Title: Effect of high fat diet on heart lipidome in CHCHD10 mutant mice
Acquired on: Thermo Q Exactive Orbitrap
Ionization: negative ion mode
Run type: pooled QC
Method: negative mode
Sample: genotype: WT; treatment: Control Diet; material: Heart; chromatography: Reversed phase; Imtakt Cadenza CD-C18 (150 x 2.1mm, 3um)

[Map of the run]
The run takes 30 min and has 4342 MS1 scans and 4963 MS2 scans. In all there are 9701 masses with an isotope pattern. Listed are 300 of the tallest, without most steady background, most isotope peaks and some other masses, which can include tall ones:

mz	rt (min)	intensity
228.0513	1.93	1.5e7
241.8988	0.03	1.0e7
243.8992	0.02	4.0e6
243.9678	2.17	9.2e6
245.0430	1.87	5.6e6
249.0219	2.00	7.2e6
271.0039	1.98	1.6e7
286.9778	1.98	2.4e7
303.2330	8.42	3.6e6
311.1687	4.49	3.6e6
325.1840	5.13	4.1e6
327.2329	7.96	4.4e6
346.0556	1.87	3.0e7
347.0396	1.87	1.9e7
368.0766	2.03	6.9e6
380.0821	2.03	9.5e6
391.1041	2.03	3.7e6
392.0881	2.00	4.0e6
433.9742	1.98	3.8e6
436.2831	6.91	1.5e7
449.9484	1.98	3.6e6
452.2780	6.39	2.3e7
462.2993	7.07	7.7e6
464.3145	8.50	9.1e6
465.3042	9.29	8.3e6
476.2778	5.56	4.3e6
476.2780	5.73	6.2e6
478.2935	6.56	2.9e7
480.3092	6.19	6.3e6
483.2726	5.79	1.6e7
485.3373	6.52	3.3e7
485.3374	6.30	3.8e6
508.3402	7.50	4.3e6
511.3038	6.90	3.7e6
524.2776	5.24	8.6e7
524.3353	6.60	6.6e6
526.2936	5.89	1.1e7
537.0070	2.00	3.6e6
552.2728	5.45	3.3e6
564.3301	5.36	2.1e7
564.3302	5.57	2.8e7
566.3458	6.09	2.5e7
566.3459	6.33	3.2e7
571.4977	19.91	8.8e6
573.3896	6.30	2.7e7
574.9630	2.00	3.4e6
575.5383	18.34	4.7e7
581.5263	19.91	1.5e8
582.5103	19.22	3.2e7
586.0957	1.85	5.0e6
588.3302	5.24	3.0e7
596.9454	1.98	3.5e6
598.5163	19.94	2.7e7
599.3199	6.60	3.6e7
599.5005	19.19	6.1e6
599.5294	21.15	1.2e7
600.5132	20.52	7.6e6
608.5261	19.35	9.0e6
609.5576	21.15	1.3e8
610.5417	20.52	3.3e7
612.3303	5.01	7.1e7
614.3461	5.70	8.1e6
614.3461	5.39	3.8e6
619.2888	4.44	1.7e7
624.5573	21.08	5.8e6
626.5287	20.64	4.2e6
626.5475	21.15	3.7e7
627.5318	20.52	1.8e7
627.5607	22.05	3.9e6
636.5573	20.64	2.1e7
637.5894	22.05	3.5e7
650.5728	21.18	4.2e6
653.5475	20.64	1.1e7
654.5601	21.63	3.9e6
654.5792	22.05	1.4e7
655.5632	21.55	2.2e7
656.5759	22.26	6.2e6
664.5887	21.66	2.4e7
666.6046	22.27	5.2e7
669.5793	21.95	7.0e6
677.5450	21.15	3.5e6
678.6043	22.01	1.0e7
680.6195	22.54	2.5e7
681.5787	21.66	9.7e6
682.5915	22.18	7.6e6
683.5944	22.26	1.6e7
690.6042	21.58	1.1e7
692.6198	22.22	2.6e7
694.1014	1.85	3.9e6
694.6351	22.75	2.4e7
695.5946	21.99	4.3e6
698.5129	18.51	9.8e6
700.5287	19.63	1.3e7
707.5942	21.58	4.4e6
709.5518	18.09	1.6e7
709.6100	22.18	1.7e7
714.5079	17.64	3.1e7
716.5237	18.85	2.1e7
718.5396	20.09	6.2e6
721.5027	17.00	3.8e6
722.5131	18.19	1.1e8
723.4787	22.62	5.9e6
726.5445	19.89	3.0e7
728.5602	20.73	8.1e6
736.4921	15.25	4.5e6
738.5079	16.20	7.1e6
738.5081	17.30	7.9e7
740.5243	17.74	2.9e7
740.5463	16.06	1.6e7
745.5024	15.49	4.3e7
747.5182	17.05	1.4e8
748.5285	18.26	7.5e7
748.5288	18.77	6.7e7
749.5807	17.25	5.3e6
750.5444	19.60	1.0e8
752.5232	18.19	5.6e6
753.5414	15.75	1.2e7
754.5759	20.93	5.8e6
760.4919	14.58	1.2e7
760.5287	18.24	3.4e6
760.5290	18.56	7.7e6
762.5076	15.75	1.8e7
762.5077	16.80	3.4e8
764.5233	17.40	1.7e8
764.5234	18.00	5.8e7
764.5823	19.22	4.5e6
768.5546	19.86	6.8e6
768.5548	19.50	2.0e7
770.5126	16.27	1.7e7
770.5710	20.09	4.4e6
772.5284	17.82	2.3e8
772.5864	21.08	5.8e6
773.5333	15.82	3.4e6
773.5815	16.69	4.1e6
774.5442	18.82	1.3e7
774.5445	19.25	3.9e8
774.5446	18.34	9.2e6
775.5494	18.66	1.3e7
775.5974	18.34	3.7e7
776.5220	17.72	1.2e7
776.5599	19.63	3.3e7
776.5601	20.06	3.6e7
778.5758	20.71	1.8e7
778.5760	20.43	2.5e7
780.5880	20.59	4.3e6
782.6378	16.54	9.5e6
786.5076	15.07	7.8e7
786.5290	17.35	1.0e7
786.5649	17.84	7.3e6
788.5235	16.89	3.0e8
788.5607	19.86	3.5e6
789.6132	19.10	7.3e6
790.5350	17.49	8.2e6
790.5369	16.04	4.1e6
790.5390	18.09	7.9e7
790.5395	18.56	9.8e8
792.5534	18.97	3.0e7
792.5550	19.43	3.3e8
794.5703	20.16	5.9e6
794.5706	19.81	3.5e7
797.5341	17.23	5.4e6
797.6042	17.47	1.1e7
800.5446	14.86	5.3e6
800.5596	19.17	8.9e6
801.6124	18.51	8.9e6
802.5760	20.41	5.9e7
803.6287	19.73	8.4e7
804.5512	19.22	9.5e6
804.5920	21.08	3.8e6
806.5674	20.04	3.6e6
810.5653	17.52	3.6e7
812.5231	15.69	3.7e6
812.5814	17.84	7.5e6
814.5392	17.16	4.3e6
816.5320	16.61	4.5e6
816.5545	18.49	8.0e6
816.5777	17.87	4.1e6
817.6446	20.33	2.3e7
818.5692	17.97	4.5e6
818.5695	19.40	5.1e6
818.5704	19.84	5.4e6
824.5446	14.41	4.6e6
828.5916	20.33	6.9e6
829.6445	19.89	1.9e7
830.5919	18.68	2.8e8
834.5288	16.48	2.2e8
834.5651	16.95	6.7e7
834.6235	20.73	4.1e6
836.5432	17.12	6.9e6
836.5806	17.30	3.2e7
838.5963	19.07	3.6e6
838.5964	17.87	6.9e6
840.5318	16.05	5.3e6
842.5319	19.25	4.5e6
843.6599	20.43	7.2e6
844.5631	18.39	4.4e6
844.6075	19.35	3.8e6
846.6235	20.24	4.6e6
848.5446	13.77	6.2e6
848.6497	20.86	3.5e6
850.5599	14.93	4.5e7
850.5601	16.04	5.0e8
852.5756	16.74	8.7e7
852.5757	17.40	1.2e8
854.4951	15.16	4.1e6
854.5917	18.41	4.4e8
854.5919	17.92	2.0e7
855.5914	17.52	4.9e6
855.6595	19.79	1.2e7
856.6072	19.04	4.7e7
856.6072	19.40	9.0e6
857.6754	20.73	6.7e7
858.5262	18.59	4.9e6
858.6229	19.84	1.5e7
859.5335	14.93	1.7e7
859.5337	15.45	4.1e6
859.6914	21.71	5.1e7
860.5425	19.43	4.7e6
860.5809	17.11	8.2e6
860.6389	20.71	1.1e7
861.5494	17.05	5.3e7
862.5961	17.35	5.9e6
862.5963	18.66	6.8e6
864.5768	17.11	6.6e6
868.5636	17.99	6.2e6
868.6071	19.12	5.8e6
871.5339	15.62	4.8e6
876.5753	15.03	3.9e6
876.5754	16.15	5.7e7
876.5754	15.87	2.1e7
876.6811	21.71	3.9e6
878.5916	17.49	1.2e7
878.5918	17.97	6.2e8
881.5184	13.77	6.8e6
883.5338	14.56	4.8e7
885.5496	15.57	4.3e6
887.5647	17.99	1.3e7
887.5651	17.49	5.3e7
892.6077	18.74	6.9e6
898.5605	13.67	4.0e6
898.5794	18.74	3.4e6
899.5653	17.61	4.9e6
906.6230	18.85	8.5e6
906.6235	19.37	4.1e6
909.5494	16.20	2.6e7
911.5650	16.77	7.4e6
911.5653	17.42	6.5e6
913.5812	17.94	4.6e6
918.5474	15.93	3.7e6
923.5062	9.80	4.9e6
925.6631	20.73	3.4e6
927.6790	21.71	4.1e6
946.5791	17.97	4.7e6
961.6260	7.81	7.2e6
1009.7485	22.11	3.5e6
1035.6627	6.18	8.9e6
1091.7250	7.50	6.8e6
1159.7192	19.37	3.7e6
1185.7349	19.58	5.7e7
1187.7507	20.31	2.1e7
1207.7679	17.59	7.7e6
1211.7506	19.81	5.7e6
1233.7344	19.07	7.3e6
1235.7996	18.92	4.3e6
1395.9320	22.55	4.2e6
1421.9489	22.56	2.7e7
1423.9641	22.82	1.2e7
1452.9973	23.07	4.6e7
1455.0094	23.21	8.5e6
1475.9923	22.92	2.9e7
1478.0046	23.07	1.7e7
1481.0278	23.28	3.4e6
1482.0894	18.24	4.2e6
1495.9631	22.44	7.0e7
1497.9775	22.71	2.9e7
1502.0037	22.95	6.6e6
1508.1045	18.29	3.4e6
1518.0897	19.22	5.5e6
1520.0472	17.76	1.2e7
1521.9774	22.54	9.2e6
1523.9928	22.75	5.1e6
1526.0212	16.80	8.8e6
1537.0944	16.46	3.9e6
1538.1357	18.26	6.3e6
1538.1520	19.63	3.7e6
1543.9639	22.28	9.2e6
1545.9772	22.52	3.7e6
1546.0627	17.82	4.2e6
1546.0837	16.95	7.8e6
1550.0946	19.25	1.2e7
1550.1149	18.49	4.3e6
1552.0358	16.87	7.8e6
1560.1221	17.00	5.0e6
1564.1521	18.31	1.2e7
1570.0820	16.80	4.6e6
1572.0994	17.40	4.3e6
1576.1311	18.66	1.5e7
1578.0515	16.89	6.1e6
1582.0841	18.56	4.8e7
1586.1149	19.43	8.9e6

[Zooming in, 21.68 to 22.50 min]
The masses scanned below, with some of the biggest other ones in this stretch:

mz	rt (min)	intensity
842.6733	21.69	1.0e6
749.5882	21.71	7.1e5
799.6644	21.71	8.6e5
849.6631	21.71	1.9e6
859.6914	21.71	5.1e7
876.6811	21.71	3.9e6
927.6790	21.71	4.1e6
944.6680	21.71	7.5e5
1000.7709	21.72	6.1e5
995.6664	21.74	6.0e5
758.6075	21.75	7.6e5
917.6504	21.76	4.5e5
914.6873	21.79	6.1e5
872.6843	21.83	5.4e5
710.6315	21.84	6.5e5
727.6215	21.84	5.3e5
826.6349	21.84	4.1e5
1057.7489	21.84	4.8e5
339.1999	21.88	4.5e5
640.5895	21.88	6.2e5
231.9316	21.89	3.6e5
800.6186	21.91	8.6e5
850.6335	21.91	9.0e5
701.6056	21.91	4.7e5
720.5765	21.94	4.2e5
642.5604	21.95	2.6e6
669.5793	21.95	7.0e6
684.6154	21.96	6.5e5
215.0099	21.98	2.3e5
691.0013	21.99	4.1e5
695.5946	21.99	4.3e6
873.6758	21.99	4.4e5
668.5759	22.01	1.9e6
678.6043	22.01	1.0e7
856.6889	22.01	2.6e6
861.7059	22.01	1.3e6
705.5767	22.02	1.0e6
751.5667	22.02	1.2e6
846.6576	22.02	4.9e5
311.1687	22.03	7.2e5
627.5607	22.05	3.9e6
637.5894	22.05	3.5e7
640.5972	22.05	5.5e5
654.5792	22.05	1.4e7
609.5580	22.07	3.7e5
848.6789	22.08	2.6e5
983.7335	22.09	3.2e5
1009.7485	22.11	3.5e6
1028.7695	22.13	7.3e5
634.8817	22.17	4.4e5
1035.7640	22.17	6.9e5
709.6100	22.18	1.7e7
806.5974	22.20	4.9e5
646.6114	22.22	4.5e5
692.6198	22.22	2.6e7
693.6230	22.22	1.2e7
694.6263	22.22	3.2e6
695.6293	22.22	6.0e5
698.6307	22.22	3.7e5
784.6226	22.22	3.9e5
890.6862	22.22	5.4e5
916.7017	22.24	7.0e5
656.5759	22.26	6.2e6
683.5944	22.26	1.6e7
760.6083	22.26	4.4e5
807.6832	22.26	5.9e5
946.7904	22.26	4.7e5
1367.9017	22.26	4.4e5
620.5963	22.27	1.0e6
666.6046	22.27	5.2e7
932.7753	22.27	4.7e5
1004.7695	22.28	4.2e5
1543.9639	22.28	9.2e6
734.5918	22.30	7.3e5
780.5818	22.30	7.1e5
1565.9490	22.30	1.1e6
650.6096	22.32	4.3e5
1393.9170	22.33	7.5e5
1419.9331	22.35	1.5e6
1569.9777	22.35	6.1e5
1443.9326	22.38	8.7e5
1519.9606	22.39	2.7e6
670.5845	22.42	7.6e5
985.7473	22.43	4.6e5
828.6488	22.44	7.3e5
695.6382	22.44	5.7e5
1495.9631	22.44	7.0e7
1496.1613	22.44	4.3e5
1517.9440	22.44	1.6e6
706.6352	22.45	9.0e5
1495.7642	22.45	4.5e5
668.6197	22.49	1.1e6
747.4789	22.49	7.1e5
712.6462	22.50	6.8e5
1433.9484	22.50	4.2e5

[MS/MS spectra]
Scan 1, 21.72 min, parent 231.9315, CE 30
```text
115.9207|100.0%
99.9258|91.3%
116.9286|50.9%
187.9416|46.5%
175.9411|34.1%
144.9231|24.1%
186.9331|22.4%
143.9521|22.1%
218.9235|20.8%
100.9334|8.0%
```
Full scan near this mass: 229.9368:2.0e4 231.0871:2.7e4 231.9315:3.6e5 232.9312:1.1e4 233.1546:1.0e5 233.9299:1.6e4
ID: Likely inorganic or metal-containing ion.

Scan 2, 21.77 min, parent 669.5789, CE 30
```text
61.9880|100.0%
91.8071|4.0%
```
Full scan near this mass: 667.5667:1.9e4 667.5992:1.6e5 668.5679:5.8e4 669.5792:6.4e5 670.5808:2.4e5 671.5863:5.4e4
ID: Best ion formula, uncertain: C39H77N2O6-. Another ion of the same compound would help confirm this.

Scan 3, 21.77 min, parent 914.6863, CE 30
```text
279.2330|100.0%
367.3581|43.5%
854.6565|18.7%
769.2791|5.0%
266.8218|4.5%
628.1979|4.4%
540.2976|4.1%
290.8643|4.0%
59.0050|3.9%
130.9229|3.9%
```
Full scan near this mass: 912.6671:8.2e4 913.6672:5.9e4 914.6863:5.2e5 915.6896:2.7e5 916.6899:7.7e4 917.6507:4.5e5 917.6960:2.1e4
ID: The ion is C51H97NO10P-. Class: Glycerophospholipids. This scan alone may not settle the call.
Annotated peaks: m/z 367.3581 C24H47O2-; m/z 279.2330 C18H31O2-

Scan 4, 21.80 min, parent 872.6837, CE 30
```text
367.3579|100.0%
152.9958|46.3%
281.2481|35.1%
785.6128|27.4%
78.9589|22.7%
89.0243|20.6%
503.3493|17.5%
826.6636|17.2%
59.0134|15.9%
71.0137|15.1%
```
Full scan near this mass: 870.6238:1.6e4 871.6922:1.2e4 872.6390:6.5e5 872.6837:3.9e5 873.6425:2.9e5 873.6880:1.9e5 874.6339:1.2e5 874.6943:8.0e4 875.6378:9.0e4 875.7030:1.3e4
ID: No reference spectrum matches. No formula scored well. The spectrum may be mixed.

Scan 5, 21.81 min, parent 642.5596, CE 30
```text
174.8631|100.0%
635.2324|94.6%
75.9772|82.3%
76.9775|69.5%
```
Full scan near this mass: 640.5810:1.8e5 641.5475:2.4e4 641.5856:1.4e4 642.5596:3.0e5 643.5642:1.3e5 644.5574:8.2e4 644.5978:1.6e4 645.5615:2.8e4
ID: Likely inorganic or metal-containing ion.

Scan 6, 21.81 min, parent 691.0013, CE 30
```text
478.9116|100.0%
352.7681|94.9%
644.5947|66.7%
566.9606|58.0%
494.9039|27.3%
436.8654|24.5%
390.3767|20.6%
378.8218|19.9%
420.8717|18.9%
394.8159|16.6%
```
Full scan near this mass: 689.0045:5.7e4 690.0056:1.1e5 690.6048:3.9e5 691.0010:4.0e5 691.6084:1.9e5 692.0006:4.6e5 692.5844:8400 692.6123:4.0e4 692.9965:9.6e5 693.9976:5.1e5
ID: Likely inorganic or metal-containing ion. The spectrum may be mixed.

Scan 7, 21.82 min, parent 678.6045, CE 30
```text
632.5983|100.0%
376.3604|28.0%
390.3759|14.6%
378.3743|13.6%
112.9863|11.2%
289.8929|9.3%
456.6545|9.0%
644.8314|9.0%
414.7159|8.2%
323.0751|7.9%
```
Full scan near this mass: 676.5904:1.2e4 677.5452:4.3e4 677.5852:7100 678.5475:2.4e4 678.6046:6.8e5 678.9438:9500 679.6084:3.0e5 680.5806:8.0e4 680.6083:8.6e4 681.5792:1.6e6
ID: The ion is C42H80NO5-. This scan alone may not settle the call.
Annotated peaks: m/z 632.5983 C41H78NO3- (loss of CH2O2); m/z 378.3743 C25H48NO-

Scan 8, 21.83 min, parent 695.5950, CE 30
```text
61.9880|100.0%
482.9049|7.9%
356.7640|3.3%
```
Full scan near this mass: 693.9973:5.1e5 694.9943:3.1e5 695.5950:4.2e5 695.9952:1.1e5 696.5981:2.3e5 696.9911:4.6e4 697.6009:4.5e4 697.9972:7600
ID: Appears at about the same time as scan 7, and together they fit one molecule, C41H79NO3, as [M+HCOO]- there and [M+NO3]- here. Going by this scan only: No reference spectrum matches. Ranked ion formulas (unconfirmed): C41H79N2O6-, score 0.15.

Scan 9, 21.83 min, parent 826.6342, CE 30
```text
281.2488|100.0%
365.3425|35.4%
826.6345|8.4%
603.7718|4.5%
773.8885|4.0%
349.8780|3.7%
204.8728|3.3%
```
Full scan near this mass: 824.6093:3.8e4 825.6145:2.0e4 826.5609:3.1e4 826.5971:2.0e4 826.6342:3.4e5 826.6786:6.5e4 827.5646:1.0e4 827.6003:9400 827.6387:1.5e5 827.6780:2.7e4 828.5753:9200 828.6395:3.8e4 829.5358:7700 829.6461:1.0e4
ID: A weak lead: PE 42:2, C47H90NO8P, [M-H]-.
Annotated peaks: m/z 826.6345 C47H89NO8P- precursor; m/z 365.3425 C24H45O2-; m/z 281.2488 C18H33O2-

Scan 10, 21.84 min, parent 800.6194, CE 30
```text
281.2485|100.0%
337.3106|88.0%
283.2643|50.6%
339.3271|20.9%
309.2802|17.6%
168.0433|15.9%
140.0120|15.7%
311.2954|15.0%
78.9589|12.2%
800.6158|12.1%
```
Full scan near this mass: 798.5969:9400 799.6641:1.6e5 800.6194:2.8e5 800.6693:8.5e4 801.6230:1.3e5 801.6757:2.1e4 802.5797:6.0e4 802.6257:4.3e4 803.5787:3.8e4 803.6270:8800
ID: Fragments are those of a phosphatidylethanolamine. Mass fits PE 40:1, C45H88NO8P, as [M-H]-. Sum composition; the individual chains are not resolved.
Annotated peaks: m/z 800.6158 C45H87NO8P- precursor; m/z 339.3271 C22H43O2-; m/z 337.3106 C22H41O2-; m/z 311.2954 C20H39O2-; m/z 309.2802 C20H37O2-; m/z 283.2643 C18H35O2-; m/z 281.2485 C18H33O2-; m/z 168.0433 C4H11NO4P-; m/z 140.0120 C2H7NO4P-; m/z 78.9589 O3P-

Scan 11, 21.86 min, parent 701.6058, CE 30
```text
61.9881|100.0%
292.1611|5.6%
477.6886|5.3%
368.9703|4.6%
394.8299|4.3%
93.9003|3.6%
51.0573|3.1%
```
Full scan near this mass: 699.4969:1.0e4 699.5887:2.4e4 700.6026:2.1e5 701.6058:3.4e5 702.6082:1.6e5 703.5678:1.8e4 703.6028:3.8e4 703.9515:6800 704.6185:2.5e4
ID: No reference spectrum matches. Ranked ion formulas (unconfirmed): C40H81N2O7-, score 0.21.

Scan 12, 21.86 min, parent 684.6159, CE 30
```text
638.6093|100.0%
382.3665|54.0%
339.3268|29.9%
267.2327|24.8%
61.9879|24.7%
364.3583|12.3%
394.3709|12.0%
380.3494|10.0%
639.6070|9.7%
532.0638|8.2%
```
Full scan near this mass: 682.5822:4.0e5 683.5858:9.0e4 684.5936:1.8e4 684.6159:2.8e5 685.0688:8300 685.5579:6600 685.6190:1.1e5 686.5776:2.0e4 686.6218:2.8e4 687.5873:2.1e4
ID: The ion is C41H82NO6-.
Annotated peaks: m/z 638.6093 C40H80NO4- (loss of CH2O2); m/z 364.3583 C24H46NO-; m/z 339.3268 C22H43O2-; m/z 267.2327 C17H31O2-

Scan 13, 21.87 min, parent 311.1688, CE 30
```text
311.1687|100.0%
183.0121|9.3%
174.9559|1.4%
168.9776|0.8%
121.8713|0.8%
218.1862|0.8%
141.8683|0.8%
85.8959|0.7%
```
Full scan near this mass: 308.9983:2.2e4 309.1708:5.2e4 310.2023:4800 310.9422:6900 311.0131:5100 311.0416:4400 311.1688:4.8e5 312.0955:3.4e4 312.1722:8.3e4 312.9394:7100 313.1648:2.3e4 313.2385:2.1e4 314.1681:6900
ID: Tentatively C11-LAS, CCCCCCC(CCCC)c1ccc(S(=O)(=O)O)cc1 or a related isomer (C17H28O3S, [M-H]-).
Annotated peaks: m/z 311.1687 C17H27O3S- precursor; m/z 183.0121 C8H7O3S- (loss of C9H20)
Structure candidates for C17H28O3S [M-H]-, most likely first: C11-LAS, CCCCCCC(CCCC)c1ccc(S(=O)(=O)O)cc1 (0.23); 4-undecan-3-ylbenzenesulfonic acid, CCCCCCCCC(CC)c1ccc(S(=O)(=O)O)cc1 (0.08); 4-undecylbenzenesulfonic acid, CCCCCCCCCCCc1ccc(S(=O)(=O)O)cc1 (0.04); none of these (0.65)

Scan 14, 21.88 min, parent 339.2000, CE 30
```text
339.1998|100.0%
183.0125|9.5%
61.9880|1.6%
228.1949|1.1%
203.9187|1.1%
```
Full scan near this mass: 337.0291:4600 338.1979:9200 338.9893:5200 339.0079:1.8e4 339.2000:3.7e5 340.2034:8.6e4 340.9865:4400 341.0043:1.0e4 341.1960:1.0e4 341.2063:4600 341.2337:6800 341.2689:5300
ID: Best ion formula, uncertain: C19H31O3S-. This scan alone may not settle the call.
Annotated peaks: m/z 339.1998 C19H31O3S- precursor; m/z 183.0125 C8H7O3S- (loss of C11H24)

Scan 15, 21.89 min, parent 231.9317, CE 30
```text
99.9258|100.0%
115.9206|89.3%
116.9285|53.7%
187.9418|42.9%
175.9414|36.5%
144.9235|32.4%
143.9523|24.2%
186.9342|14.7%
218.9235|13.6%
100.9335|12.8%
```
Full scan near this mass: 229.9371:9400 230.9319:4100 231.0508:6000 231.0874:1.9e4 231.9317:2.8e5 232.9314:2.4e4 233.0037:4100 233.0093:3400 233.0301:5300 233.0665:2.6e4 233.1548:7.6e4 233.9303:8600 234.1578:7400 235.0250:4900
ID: Likely inorganic or metal-containing ion.

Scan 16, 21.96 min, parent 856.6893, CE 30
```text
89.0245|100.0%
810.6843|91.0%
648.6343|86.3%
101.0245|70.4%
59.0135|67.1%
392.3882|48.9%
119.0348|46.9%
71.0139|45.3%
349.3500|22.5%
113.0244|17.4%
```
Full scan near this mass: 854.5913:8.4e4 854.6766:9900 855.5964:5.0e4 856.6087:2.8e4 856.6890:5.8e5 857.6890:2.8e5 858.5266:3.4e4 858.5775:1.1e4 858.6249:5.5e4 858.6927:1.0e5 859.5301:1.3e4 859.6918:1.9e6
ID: Best ion formula, uncertain: C49H94NO10-.
Annotated peaks: m/z 810.6843 C48H92NO8- (loss of CH2O2); m/z 119.0348 C4H7O4-; m/z 113.0244 C5H5O3-; m/z 101.0245 C4H5O3-; m/z 89.0245 C3H5O3-; m/z 71.0139 C3H3O2-; m/z 59.0135 C2H3O2-

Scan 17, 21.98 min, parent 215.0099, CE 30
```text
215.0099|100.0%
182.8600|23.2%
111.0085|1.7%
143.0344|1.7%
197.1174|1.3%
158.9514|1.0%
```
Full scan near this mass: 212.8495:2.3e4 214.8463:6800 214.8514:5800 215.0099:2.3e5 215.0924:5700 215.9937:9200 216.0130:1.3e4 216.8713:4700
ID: Best ion formula, uncertain: C10H3N2O4-. This scan alone may not settle the call.

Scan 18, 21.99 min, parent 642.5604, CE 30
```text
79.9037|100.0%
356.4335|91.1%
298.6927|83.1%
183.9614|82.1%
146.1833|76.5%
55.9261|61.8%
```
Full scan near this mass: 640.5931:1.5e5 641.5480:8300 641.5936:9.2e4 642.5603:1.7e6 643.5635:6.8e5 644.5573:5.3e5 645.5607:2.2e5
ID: Likely inorganic or metal-containing ion.

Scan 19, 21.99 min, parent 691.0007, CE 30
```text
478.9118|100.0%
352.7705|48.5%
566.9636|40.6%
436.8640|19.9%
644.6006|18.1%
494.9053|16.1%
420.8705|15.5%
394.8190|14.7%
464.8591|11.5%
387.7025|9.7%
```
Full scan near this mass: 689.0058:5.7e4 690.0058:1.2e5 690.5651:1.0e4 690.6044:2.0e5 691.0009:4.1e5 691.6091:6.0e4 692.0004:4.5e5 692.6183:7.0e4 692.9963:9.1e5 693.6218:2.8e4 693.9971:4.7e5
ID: Likely inorganic or metal-containing ion.

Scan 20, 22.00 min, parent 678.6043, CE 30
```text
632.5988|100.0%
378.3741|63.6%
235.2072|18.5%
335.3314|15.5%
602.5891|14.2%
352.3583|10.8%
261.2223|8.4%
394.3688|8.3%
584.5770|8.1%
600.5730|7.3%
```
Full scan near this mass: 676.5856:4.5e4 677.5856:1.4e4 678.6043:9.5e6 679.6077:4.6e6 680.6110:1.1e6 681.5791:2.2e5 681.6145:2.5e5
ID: The ion is C42H80NO5-.
Annotated peaks: m/z 632.5988 C41H78NO3- (loss of CH2O2); m/z 602.5891 C40H76NO2- (loss of C2H4O3); m/z 600.5730 C40H74NO2- (loss of C2H6O3); m/z 584.5770 C40H74NO- (loss of C2H6O4); m/z 394.3688 C25H48NO2-; m/z 378.3741 C25H48NO-; m/z 352.3583 C23H46NO-; m/z 335.3314 C23H43O-; m/z 261.2223 C18H29O-; m/z 235.2072 C16H27O-

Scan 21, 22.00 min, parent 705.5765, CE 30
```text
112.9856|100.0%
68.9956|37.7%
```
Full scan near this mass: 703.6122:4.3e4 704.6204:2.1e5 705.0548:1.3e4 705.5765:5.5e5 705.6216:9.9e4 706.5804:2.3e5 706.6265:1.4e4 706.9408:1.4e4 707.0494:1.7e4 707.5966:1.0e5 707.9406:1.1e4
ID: The ion is C40H78N2NaO6-. Another ion of the same compound would help confirm this.
Annotated peaks: m/z 112.9856 C2H2NaO4-; m/z 68.9956 CH2NaO2-

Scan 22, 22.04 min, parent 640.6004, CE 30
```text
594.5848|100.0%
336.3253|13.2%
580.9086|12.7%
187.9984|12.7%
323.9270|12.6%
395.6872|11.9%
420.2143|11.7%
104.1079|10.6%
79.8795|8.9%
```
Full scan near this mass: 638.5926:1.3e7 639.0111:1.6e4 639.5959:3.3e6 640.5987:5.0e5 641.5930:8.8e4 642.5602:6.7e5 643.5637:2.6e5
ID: Likely inorganic or metal-containing ion.

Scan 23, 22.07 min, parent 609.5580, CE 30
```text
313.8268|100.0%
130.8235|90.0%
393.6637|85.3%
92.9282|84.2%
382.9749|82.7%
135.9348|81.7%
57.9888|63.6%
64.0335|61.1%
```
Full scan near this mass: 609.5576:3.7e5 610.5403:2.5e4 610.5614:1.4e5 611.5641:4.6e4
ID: Likely inorganic or metal-containing ion.

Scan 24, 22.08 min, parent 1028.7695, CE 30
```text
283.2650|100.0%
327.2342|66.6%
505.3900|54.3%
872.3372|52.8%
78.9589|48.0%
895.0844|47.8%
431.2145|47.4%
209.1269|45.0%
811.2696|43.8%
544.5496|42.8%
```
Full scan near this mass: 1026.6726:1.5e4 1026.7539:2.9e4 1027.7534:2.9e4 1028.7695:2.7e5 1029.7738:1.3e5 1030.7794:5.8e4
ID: C61H107NO9P-; most likely C61H108NO9P as [M-H]-. No structure assigned. This scan alone may not settle the call.
Annotated peaks: m/z 505.3900 C31H53O5-; m/z 283.2650 C18H35O2-; m/z 78.9589 O3P-
Structure candidates for C61H108NO9P [M-H]-, most likely first: CCC=CCC=CCC=CCC=CCC=CCC=CCCC(=O)OC(COC(=O)CCCCCCCCCCCCCCC)COP(=O)(O)OCCNC(=O)CCCCCCCCCCCCCCCCC (0.19); CCC=CCC=CCC=CCC=CCC=CCC=CCCC(=O)OC(COC(=O)CCCCCCCCCCCCCCCCC)COP(=O)(O)OCCNC(=O)CCCCCCCCCCCCCCC (0.11); CCC=CCC=CCC=CCC=CCC=CCC=CCCC(=O)OCC(COP(=O)(O)OCCNC(=O)CCCCCCCCCCCCCCCCC)OC(=O)CCCCCCCCCCCCCCC (0.05); CCC=CCC=CCC=CCC=CCC=CCC=CCCC(=O)OCC(COP(=O)(O)OCCNC(=O)CCCCCCC)OC(=O)CCCCCCCCCCCCCCCCCCCCCCCCC (0.04); CCC=CCC=CCC=CCC=CCC=CCC=CCCC(=O)OCC(COP(=O)(O)OCCNC(=O)CCCCCCCCC)OC(=O)CCCCCCCCCCCCCCCCCCCCCCC (0.03); none of these (0.58)

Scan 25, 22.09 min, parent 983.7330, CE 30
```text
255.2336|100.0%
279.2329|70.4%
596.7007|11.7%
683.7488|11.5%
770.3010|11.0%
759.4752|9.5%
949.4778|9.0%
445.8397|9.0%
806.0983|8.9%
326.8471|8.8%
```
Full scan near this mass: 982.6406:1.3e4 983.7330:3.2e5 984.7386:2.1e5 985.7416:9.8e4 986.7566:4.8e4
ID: C56H104O11P-; most likely C56H105O11P as [M-H]-. No structure assigned.
Annotated peaks: m/z 279.2329 C18H31O2-; m/z 255.2336 C16H31O2-
Structure candidates for C56H105O11P [M-H]-, most likely first: CCCCCC=CCC=CCCCCCCCC(=O)OC(CO)COP(=O)(O)OCC(COC(=O)CCCCCCCCCCC)OC(=O)CCCCCCCCCCCCCCCCCCC (0.18); CCCCCC=CCC=CCCCCCCCC(=O)OC(COC(=O)CCCCCCCCCCCCC)COP(=O)(O)OCC(CO)OC(=O)CCCCCCCCCCCCCCCCC (0.13); CCCCCC=CCC=CCCCCCCCC(=O)OC(COC(=O)CCCCCCCCCCCCCCC)COP(=O)(O)OCC(CO)OC(=O)CCCCCCCCCCCCCCC (0.08); CCCCCC=CCC=CCCCCCCCC(=O)OC(COC(=O)CCCCCCCCCCCCCCCCCCC)COP(=O)(O)OCC(CO)OC(=O)CCCCCCCCCCC (0.07); CCCCCC=CCC=CCCCCCCCC(=O)OCC(COP(=O)(O)OCC(CO)OC(=O)CCCCCCCCCCCCCCC)OC(=O)CCCCCCCCCCCCCCC (0.04); none of these (0.50)

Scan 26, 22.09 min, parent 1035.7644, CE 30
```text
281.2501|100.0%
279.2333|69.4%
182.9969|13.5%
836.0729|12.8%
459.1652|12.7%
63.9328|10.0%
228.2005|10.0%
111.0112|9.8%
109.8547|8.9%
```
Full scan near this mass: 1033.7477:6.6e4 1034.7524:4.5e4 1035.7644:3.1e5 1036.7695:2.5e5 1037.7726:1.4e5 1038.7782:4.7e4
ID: Best ion formula, uncertain: C60H108O11P-. This scan alone may not settle the call.

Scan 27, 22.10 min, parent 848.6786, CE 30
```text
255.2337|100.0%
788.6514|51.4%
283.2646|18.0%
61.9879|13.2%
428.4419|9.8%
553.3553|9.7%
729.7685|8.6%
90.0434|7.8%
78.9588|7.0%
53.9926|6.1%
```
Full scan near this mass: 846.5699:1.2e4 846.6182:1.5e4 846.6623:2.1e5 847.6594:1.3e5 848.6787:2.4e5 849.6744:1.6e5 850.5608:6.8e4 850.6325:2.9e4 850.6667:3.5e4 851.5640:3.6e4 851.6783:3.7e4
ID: The ion is C47H95NO9P-.
Annotated peaks: m/z 788.6514 C45H91NO7P- (loss of C2H4O2); m/z 283.2646 C18H35O2-; m/z 255.2337 C16H31O2-; m/z 78.9588 O3P-

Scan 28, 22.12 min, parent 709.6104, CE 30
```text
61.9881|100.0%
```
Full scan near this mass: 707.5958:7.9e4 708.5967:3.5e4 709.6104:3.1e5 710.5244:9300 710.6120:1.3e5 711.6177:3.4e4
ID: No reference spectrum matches. Ranked ion formulas (unconfirmed): C42H81N2O6-, score 0.75.

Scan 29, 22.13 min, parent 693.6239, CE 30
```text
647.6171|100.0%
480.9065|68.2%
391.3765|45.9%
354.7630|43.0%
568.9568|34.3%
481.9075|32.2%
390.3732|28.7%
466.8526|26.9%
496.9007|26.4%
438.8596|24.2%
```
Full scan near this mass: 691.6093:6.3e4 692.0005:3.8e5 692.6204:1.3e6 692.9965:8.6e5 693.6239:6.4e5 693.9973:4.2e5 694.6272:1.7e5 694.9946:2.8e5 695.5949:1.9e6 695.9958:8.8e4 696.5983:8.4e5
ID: The ion is C43H82NO5-. The selected precursor is its M+1 isotope peak. The spectrum may be mixed.

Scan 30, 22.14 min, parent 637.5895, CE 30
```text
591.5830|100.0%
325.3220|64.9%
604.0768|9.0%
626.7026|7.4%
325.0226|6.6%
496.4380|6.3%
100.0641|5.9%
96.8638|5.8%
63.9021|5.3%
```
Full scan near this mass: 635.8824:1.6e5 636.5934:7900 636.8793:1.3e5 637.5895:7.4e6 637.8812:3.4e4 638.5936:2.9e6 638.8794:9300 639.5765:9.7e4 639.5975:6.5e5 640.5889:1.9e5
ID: Best ion formula, uncertain: C39H77N2O4-.
Annotated peaks: m/z 591.5830 C38H75N2O2- (loss of CH2O2); m/z 496.4380 C30H58NO4- (loss of C9H19N); m/z 325.3220 C20H41N2O-

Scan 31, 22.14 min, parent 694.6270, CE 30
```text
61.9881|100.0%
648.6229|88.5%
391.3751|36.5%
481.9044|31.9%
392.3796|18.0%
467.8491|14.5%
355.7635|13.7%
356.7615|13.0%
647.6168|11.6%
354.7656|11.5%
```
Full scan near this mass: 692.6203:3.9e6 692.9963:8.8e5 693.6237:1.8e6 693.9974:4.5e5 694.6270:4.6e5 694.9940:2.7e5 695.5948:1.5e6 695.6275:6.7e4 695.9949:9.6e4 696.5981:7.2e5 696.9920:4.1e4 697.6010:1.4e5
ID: Best ion formula, uncertain: C43H82NO5-. The selected precursor is its M+2 isotope peak. The spectrum may be mixed.

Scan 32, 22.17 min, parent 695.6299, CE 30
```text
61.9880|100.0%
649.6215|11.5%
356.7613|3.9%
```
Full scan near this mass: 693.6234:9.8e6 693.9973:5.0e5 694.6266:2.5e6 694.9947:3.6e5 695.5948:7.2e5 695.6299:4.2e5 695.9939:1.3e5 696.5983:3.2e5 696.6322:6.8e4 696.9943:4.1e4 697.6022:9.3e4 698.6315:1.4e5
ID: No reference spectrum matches. Ranked ion formulas (unconfirmed): C42H83N2O5-, score 0.39. The spectrum may be mixed.

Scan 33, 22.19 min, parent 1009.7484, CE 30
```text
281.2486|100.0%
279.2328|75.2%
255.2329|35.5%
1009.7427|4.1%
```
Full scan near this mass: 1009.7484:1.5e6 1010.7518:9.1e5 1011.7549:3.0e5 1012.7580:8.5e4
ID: C58H106O11P-; most likely C58H107O11P as [M-H]-. No structure assigned. Class: Glycerophospholipids.
Annotated peaks: m/z 1009.7427 C58H106O11P- precursor; m/z 281.2486 C18H33O2-; m/z 279.2328 C18H31O2-; m/z 255.2329 C16H31O2-

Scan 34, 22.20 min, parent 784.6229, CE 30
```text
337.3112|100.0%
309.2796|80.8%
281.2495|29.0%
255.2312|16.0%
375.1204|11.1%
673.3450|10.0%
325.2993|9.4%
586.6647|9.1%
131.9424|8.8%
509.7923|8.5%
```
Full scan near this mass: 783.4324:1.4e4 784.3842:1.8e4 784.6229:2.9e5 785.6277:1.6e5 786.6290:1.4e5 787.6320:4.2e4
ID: C45H87NO7P-; most likely C45H88NO7P as [M-H]-. No structure assigned. Class: Glycerophospholipids.
Annotated peaks: m/z 337.3112 C22H41O2-; m/z 309.2796 C20H37O2-

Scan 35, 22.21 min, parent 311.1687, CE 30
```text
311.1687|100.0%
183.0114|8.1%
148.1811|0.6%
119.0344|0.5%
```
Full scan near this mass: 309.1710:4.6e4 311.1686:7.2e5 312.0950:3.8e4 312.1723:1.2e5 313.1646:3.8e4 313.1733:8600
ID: C17H27O3S-; most likely C17H28O3S as [M-H]-. No structure assigned.
Annotated peaks: m/z 311.1687 C17H27O3S- precursor; m/z 183.0114 C8H7O3S- (loss of C9H20)

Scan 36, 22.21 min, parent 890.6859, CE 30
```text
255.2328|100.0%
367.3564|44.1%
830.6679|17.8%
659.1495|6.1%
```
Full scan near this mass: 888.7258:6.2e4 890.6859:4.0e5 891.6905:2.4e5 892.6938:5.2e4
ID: C49H97NO10P-; most likely C48H96NO8P as [M+HCOO]-. No structure assigned. Class: Glycerophospholipids.
Annotated peaks: m/z 255.2328 C16H31O2-

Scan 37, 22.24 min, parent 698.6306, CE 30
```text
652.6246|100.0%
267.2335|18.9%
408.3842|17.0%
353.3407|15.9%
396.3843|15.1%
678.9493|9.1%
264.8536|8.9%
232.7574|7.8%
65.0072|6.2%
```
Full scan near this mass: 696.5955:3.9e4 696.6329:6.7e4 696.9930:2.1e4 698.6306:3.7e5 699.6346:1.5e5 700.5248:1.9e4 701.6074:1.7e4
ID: The ion is C42H84NO6-.
Annotated peaks: m/z 652.6246 C41H82NO4- (loss of CH2O2); m/z 408.3842 C26H50NO2-; m/z 396.3843 C25H50NO2-; m/z 267.2335 C17H31O2-

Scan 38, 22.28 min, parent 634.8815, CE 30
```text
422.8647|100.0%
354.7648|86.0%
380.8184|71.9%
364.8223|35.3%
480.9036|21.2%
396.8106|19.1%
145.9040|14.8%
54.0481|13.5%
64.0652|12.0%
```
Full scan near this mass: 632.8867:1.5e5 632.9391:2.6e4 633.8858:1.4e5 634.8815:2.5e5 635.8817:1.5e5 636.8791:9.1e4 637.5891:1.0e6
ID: Likely inorganic or metal-containing ion.

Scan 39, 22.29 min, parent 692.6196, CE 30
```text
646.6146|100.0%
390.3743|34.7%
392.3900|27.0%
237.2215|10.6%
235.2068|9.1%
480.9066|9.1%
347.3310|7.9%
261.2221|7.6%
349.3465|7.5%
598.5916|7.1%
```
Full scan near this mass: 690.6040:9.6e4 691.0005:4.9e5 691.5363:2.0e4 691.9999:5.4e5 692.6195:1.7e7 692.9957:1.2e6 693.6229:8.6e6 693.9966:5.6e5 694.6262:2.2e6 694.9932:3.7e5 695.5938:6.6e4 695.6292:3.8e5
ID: The ion is C43H82NO5-.
Annotated peaks: m/z 646.6146 C42H80NO3- (loss of CH2O2); m/z 598.5916 C41H76NO- (loss of C2H6O4); m/z 392.3900 C26H50NO-; m/z 390.3743 C26H48NO-; m/z 349.3465 C24H45O-; m/z 347.3310 C24H43O-; m/z 261.2221 C18H29O-; m/z 237.2215 C16H29O-; m/z 235.2068 C16H27O-

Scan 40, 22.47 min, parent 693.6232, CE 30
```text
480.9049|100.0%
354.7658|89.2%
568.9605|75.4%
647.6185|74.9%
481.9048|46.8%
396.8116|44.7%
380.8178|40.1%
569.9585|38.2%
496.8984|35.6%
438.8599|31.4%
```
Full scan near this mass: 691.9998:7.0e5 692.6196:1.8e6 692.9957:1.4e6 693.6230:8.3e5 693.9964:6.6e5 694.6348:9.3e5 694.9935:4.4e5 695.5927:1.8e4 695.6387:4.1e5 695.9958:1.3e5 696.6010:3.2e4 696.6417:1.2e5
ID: The ion is C43H82NO5-. The selected precursor is its M+1 isotope peak. The spectrum may be mixed.

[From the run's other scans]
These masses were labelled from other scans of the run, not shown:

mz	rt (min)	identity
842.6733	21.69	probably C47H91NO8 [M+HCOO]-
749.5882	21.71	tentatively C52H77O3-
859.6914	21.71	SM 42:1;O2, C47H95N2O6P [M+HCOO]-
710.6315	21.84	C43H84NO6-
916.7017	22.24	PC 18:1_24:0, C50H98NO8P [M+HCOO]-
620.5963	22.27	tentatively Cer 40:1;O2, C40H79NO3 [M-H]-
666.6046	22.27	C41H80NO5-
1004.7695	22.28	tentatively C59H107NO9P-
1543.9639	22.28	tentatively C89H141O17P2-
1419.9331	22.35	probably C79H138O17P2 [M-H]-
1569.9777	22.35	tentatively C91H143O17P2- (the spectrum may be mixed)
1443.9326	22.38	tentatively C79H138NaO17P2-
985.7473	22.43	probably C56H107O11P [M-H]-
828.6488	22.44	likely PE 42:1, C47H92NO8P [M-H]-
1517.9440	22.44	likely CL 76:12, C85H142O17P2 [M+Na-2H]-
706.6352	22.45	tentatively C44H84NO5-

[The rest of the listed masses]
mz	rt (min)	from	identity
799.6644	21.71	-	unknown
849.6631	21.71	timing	probably [M+Cl]- of the molecule that gives 859.6914 (SM 42:1;O2)
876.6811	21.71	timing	probably [M+NO3]- of the molecule that gives 859.6914 (SM 42:1;O2)
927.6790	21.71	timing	probably [M+HCOO+HCOONa]- of the molecule that gives 859.6914 (SM 42:1;O2)
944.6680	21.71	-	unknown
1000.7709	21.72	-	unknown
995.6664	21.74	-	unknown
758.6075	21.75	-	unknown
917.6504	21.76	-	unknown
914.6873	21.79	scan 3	probably C51H97NO10P-
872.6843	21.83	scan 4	unknown
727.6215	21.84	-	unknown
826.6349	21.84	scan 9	tentatively PE 42:2, C47H90NO8P [M-H]-
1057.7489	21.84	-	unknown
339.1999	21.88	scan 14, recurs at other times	tentatively C19H31O3S- (perhaps background, or a peak's tail)
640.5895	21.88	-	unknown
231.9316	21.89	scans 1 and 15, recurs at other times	probably an inorganic or metal-containing ion (perhaps background, or a peak's tail)
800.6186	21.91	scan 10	PE 40:1, C45H88NO8P [M-H]-
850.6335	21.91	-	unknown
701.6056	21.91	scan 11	unknown
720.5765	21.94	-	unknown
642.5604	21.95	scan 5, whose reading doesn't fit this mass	unknown
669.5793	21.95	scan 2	tentatively C39H77N2O6-
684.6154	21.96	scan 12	C41H82NO6-
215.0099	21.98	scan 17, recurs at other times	tentatively C10H3N2O4- (perhaps background, or a peak's tail)
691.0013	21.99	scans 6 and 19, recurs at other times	probably an inorganic or metal-containing ion (perhaps background, or a peak's tail)
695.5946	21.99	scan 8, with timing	probably [M+NO3]- of the molecule that gives 678.6043 (C41H79NO3)
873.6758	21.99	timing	probably [M+NO3]- of the molecule that gives 856.6889 (tentatively C48H93NO8)
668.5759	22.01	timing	probably [M+Cl]- of the molecule that gives 678.6043 (C41H79NO3)
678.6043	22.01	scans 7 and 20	probably C42H80NO5-, which with 668.5759 and 695.5946 fits [M+HCOO]- of C41H79NO3
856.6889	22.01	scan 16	tentatively C49H94NO10-, which with 846.6576 and 873.6758 fits [M+HCOO]- of C48H93NO8
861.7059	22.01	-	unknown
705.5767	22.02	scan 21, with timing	probably [M+HCOO+HCOONa]- of the molecule that gives 637.5894 (tentatively C38H76N2O2)
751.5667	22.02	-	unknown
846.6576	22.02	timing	probably [M+Cl]- of the molecule that gives 856.6889 (tentatively C48H93NO8)
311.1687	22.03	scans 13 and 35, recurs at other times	tentatively C11-LAS or an isomer, C17H28O3S [M-H]-, usually a lab contaminant (perhaps background, or a peak's tail)
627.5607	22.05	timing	probably [M+Cl]- of the molecule that gives 637.5894 (tentatively C38H76N2O2)
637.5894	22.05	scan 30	tentatively C39H77N2O4-, which with 627.5607, 654.5792 and 705.5767 fits [M+HCOO]- of C38H76N2O2
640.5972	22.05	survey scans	probably an isotope peak of 637.5894
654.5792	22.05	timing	probably [M+NO3]- of the molecule that gives 637.5894 (tentatively C38H76N2O2)
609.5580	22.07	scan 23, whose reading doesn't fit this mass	unknown
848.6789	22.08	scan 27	C47H95NO9P-
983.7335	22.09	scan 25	probably C56H105O11P [M-H]-
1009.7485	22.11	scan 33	probably C58H107O11P [M-H]-
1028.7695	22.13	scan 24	probably C61H108NO9P [M-H]-
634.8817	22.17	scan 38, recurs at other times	probably an inorganic or metal-containing ion (perhaps background, or a peak's tail)
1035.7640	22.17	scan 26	tentatively C60H108O11P-
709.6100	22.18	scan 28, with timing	probably [M+NO3]- of the molecule that gives 692.6198 (C42H81NO3)
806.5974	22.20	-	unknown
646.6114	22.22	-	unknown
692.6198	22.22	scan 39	C43H82NO5-, which with 709.6100 and 760.6083 fits [M+HCOO]- of C42H81NO3
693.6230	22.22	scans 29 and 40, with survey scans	probably an isotope peak of 692.6198
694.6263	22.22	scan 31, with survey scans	probably an isotope peak of 692.6198
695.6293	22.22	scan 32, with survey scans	probably an isotope peak of 692.6198
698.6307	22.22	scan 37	C42H84NO6-
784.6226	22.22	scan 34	probably C45H88NO7P [M-H]-
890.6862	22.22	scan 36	probably C48H96NO8P [M+HCOO]-
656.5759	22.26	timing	probably [M+Cl]- of the molecule that gives 666.6046 (C40H79NO3)
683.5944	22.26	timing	probably [M+NO3]- of the molecule that gives 620.5963 (tentatively Cer 40:1;O2)
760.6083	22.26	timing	probably [M+HCOO+HCOONa]- of the molecule that gives 692.6198 (C42H81NO3)
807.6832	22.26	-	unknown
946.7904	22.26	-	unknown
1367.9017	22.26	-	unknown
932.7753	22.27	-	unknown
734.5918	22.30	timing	probably [M+CF3COO]- of the molecule that gives 620.5963 (tentatively Cer 40:1;O2)
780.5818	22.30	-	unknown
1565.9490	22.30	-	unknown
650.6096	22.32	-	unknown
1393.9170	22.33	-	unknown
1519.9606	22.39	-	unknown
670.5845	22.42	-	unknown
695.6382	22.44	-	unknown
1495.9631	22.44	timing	probably [M-H]- of the molecule that gives 1517.9440 (likely CL 76:12)
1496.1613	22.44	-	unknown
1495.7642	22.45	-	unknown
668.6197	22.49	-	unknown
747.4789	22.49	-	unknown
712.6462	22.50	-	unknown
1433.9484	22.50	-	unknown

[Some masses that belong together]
- At 21.71 min, 4 masses probably come from one molecule, SM 42:1;O2 (C47H95N2O6P): 859.6914 [M+HCOO]-, 849.6631 [M+Cl]-, 876.6811 [M+NO3]- and 927.6790 [M+HCOO+HCOONa]-.
- At 22.01 min, 3 masses probably come from one molecule, C41H79NO3: 678.6043 [M+HCOO]-, 668.5759 [M+Cl]- and 695.5946 [M+NO3]-.
- At 22.01 min, 3 masses probably come from one molecule, C48H93NO8: 856.6889 [M+HCOO]-, 846.6576 [M+Cl]- and 873.6758 [M+NO3]-.
- At 22.05 min, 4 masses probably come from one molecule, C38H76N2O2: 637.5894 [M+HCOO]-, 627.5607 [M+Cl]-, 654.5792 [M+NO3]- and 705.5767 [M+HCOO+HCOONa]-.
- At 22.22 min, 3 masses probably come from one molecule, C42H81NO3: 692.6198 [M+HCOO]-, 709.6100 [M+NO3]- and 760.6083 [M+HCOO+HCOONa]-.
- At 22.27 min, 3 masses probably come from one molecule, tentatively Cer 40:1;O2 (C40H79NO3): 620.5963 [M-H]-, 683.5944 [M+NO3]- and 734.5918 [M+CF3COO]-.
- At 22.27 min, 2 masses probably come from one molecule, C40H79NO3: 666.6046 [M+HCOO]- and 656.5759 [M+Cl]-.
- At 22.44 min, 2 masses probably come from one molecule, likely CL 76:12 (C85H142O17P2): 1517.9440 [M+Na-2H]- and 1495.9631 [M-H]-.